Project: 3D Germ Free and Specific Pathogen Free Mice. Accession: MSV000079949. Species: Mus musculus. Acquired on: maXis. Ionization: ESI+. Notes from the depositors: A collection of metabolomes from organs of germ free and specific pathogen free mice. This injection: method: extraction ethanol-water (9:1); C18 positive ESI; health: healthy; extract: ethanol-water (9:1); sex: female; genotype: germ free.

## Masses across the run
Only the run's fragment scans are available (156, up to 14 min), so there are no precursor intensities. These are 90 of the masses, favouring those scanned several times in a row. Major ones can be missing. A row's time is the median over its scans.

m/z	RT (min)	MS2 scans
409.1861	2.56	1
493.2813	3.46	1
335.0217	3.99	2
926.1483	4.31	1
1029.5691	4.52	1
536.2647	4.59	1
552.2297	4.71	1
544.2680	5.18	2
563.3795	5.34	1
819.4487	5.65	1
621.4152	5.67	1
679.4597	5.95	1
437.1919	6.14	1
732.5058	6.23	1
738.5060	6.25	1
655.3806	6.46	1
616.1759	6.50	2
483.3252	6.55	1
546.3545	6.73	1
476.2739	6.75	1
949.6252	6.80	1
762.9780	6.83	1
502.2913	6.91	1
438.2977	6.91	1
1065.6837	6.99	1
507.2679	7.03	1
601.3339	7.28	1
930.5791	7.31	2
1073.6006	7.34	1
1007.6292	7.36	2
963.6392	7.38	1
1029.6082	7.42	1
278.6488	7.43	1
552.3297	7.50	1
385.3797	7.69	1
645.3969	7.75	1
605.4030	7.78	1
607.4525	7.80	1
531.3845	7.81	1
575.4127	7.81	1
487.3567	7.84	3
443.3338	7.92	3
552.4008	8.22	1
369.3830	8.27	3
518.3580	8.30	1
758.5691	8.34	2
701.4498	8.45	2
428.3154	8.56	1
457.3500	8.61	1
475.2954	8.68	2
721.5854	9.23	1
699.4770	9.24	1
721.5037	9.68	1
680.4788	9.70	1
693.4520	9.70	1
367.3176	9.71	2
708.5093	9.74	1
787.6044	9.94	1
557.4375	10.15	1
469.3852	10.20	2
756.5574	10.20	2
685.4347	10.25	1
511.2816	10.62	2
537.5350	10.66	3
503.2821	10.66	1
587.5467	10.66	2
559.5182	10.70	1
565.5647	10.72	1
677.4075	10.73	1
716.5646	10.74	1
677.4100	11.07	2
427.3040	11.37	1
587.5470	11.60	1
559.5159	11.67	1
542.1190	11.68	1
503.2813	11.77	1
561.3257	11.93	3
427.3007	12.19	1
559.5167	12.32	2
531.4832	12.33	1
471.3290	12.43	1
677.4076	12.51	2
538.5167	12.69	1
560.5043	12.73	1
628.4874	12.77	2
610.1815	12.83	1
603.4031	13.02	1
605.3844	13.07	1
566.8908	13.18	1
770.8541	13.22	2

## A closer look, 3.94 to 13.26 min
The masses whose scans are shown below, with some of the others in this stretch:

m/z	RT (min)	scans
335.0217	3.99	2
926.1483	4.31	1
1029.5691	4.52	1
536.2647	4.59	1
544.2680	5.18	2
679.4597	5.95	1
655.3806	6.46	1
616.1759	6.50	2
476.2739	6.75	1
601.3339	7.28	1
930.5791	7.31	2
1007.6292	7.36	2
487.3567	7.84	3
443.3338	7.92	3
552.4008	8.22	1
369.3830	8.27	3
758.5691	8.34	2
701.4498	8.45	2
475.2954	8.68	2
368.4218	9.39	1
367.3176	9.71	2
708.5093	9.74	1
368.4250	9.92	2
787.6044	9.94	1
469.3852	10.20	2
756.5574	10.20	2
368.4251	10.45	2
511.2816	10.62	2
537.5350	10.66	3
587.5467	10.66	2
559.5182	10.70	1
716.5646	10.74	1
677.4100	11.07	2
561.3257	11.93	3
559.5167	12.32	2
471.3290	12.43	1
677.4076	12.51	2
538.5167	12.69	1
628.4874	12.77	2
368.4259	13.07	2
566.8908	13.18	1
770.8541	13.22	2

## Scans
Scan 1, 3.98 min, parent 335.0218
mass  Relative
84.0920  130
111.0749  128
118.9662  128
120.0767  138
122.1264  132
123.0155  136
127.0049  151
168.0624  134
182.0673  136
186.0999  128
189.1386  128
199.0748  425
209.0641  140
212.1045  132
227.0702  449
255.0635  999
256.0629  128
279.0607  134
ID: Ion formula probably C15H11O7S+. Much of the strong signal is not assigned to this ion.

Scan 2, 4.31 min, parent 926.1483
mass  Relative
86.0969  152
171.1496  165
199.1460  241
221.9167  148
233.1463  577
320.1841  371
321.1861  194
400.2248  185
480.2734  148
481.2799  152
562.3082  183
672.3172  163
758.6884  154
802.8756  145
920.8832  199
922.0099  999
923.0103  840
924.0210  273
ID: Low-mass fragments fit 171.1496 C9H19N2O+, 86.0969 C5H12N+.

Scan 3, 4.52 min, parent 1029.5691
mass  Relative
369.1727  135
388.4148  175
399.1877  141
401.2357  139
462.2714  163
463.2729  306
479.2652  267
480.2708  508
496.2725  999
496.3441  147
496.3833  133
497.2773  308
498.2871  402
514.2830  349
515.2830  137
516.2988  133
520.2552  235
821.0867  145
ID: Ion formula probably C52H87N2O14S2+. What was isolated is the M+2 isotope of that ion. Estimated probability 0.67.

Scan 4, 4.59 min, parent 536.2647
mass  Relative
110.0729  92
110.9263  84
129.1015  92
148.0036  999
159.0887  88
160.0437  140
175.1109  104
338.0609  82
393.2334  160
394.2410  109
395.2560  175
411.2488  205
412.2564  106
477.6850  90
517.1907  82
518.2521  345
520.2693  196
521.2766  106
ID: C26H43NNaO7S+; most likely C26H43NO7S as [M+Na]+. No structure assigned. Estimated probability 0.77. Class: Steroids and steroid derivatives.
Fragment ions: 518.2521 C26H41NNaO6S+ (H2O lost); 412.2564 C24H37NaO4+•; 411.2488 C24H36NaO4+; 395.2560 C24H36NaO3+; 393.2334 C22H35NO3S+•; 175.1109 C12H15O+

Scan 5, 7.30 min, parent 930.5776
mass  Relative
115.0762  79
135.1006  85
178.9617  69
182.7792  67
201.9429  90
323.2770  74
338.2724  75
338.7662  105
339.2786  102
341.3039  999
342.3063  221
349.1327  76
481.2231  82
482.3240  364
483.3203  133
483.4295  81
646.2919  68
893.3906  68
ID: Low-mass fragments fit 135.1006 C6H15O3+, 115.0762 C6H11O2+.

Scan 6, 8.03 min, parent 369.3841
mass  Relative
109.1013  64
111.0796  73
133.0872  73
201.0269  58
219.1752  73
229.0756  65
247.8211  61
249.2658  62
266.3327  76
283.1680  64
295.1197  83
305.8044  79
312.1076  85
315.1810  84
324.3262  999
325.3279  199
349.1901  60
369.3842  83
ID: C23H49N2O+; most likely C23H48N2O as [M+H]+. No structure assigned. Estimated probability 0.85.
Fragment ions: 369.3842 C23H49N2O+ (precursor); 324.3262 C21H42NO+ (C2H7N lost); 111.0796 C7H11O+; 109.1013 C8H13+
Chance of each structure for C23H48N2O [M+H]+: Stearamidopropyl dimethylamine, CCCCCCCCCCCCCCCCCC(=O)NCCCN(C)C, p=46%; N-[3-(dimethylamino)propyl]-16-methylheptadecanamide, CC(C)CCCCCCCCCCCCCCC(=O)NCCCN(C)C, p=12%; other, p=42%

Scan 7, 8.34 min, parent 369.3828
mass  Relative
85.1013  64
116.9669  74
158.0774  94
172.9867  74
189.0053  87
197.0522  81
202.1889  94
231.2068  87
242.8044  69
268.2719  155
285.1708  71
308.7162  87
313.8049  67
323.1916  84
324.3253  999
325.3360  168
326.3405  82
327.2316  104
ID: C23H49N2O+; most likely C23H48N2O as [M+H]+. No structure assigned. Estimated probability 0.80.
Fragment ions: 324.3253 C21H42NO+ (C2H7N lost); 85.1013 C6H13+
Chance of each structure for C23H48N2O [M+H]+: Stearamidopropyl dimethylamine, CCCCCCCCCCCCCCCCCC(=O)NCCCN(C)C, p=39%; N-[3-(dimethylamino)propyl]-16-methylheptadecanamide, CC(C)CCCCCCCCCCCCCCC(=O)NCCCN(C)C, p=14%; N-[1-(dimethylamino)propan-2-yl]octadecanamide, CCCCCCCCCCCCCCCCCC(=O)NC(C)CN(C)C, p=4%; other, p=43%

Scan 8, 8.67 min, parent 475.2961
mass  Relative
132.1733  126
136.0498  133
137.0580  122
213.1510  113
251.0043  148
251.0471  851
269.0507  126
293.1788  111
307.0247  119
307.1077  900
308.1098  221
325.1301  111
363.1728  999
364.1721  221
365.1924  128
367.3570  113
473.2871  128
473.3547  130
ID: Ion formula probably C28H44O4P+. Estimated probability 0.79. Class: Organic phosphoric acids and derivatives.
Fragment ions: 363.1728 C20H28O4P+; 307.1077 C16H20O4P+; 251.0471 C12H12O4P+
Chance of each structure for C28H43O4P [M+H]+: CC(C)(C)CC(C)(C)c1ccc(OP(=O)(O)Oc2ccc(C(C)(C)CC(C)(C)C)cc2)cc1, p=15%; bis(2,4-ditert-butylphenyl) hydrogen phosphate, CC(C)(C)c1ccc(OP(=O)(O)Oc2ccc(C(C)(C)C)cc2C(C)(C)C)c(C(C)(C)C)c1, p=6%; bis(4-tert-butylphenyl) 2-ethylhexyl phosphate, CCCCC(CC)COP(=O)(Oc1ccc(C(C)(C)C)cc1)Oc1ccc(C(C)(C)C)cc1, p=5%; bis(4-octylphenyl) hydrogen phosphate, CCCCCCCCc1ccc(OP(=O)(O)Oc2ccc(CCCCCCCC)cc2)cc1, p=4%; other, p=70%

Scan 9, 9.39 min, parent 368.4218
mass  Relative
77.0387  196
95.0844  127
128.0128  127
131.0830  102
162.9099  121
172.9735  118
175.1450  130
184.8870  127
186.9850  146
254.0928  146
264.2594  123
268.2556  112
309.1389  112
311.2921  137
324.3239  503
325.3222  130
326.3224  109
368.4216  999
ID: Low-mass fragments fit 77.0387 C6H5+.

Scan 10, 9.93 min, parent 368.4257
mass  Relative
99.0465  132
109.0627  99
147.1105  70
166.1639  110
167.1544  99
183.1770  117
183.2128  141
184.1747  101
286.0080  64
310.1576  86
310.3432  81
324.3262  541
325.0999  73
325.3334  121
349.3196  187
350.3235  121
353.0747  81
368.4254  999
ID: Ion formula probably C25H54N+. This scan alone may not settle the call. Much of the strong signal is not assigned to this ion.

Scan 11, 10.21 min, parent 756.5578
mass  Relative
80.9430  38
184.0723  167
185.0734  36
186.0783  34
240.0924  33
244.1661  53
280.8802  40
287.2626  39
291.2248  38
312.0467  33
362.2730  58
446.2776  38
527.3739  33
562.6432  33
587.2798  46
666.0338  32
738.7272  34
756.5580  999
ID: Ion formula probably C42H79NO8P+. This scan alone may not settle the call.

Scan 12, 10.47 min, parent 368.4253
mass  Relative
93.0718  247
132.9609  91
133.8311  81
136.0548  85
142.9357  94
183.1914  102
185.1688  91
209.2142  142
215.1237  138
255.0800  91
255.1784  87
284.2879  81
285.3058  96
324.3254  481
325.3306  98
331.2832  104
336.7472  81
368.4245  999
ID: Ion formula probably C25H54N+. This scan alone may not settle the call. Much of the strong signal is not assigned to this ion.

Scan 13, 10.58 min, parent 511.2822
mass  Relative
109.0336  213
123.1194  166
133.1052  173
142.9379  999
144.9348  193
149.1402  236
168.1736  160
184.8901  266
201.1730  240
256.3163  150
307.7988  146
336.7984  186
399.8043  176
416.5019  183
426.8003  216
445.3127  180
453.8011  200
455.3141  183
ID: Low-mass fragments fit 168.1736 C11H22N+, 149.1402 C5H17N4O+.

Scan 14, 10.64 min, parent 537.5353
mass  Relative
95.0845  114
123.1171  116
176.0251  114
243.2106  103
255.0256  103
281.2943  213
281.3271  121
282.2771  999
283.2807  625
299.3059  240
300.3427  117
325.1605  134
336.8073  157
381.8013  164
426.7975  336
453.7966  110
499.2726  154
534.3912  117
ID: Ion formula probably C34H69N2O2+. Much of the strong signal is not assigned to this ion.

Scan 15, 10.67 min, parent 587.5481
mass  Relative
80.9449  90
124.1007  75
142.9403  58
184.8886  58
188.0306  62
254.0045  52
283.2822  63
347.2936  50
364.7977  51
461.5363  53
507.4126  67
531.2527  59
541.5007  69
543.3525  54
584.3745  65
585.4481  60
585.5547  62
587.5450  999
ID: Ion formula probably C36H72N2NaO2+. Another ion of the same compound would help confirm this.

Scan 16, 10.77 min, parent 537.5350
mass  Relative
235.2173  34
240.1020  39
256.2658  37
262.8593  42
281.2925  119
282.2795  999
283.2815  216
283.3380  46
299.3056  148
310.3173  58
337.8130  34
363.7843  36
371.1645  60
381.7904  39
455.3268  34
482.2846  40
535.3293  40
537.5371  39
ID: C34H69N2O2+; most likely C34H68N2O2 as [M+H]+. No structure assigned. Estimated probability 0.83. Class: Fatty Acyls.
Fragment ions: 537.5371 C34H69N2O2+ (precursor); 299.3056 C18H39N2O+; 282.2795 C18H36NO+
Chance of each structure for C34H68N2O2 [M+H]+: N-[2-(hexadecanoylamino)ethyl]hexadecanamide, CCCCCCCCCCCCCCCC(=O)NCCNC(=O)CCCCCCCCCCCCCCC, p=38%; 2-hexyl-N-[2-(2-hexyldecanoylamino)ethyl]decanamide, CCCCCCCCC(CCCCCC)C(=O)NCCNC(=O)C(CCCCCC)CCCCCCCC, p=4%; other, p=58%

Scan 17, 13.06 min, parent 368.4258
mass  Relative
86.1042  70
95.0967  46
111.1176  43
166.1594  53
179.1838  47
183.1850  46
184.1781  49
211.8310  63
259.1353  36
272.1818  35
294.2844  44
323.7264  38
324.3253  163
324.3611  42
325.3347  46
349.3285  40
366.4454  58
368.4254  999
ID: Ion formula probably C25H54N+. This scan alone may not settle the call.

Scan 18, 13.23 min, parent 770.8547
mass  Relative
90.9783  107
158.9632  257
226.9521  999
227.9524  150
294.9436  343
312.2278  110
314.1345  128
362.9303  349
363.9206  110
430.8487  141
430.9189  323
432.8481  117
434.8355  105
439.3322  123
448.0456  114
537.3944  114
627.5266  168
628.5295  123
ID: Reads as salt cluster ion. This scan alone may not settle the call. Estimated probability 0.84.

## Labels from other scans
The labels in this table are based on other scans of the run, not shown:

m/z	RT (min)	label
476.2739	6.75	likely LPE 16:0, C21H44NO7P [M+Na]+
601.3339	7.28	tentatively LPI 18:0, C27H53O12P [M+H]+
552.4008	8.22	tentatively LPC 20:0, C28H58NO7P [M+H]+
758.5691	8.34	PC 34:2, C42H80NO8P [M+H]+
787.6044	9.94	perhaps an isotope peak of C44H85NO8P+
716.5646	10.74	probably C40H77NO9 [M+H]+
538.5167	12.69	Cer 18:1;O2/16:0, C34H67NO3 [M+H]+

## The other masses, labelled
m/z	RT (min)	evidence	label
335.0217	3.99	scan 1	tentatively C15H11O7S+ (the spectrum may be mixed)
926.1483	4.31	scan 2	unknown
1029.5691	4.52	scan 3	perhaps an isotope peak of C52H87N2O14S2+
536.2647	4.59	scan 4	probably C26H43NO7S [M+Na]+
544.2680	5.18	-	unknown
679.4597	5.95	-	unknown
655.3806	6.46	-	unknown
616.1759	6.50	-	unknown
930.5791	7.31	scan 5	unknown
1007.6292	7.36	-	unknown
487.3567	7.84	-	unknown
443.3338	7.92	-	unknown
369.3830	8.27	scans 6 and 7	probably C23H48N2O [M+H]+
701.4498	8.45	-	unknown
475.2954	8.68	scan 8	tentatively C28H44O4P+
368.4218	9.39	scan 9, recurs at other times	unknown (perhaps background, or a peak's tail)
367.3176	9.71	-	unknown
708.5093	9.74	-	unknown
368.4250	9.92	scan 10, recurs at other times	tentatively C25H54N+ (the spectrum may be mixed) (perhaps background, or a peak's tail)
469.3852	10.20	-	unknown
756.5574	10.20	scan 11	tentatively C42H79NO8P+
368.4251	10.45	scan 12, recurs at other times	tentatively C25H54N+ (the spectrum may be mixed) (perhaps background, or a peak's tail)
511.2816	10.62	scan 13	unknown
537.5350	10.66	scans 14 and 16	probably C34H68N2O2 [M+H]+
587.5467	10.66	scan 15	tentatively C36H72N2NaO2+
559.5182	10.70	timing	probably [M+Na]+ of the molecule that gives 537.5350 (C34H68N2O2)
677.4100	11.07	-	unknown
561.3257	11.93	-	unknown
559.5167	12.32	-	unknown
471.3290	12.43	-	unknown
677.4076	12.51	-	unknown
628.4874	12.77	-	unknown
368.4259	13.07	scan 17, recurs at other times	tentatively C25H54N+ (perhaps background, or a peak's tail)
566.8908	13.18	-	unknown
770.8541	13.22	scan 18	probably a salt cluster ion

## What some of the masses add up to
- At 10.66 min, 2 masses probably come from one molecule, C34H68N2O2: 537.5350 [M+H]+ and 559.5182 [M+Na]+.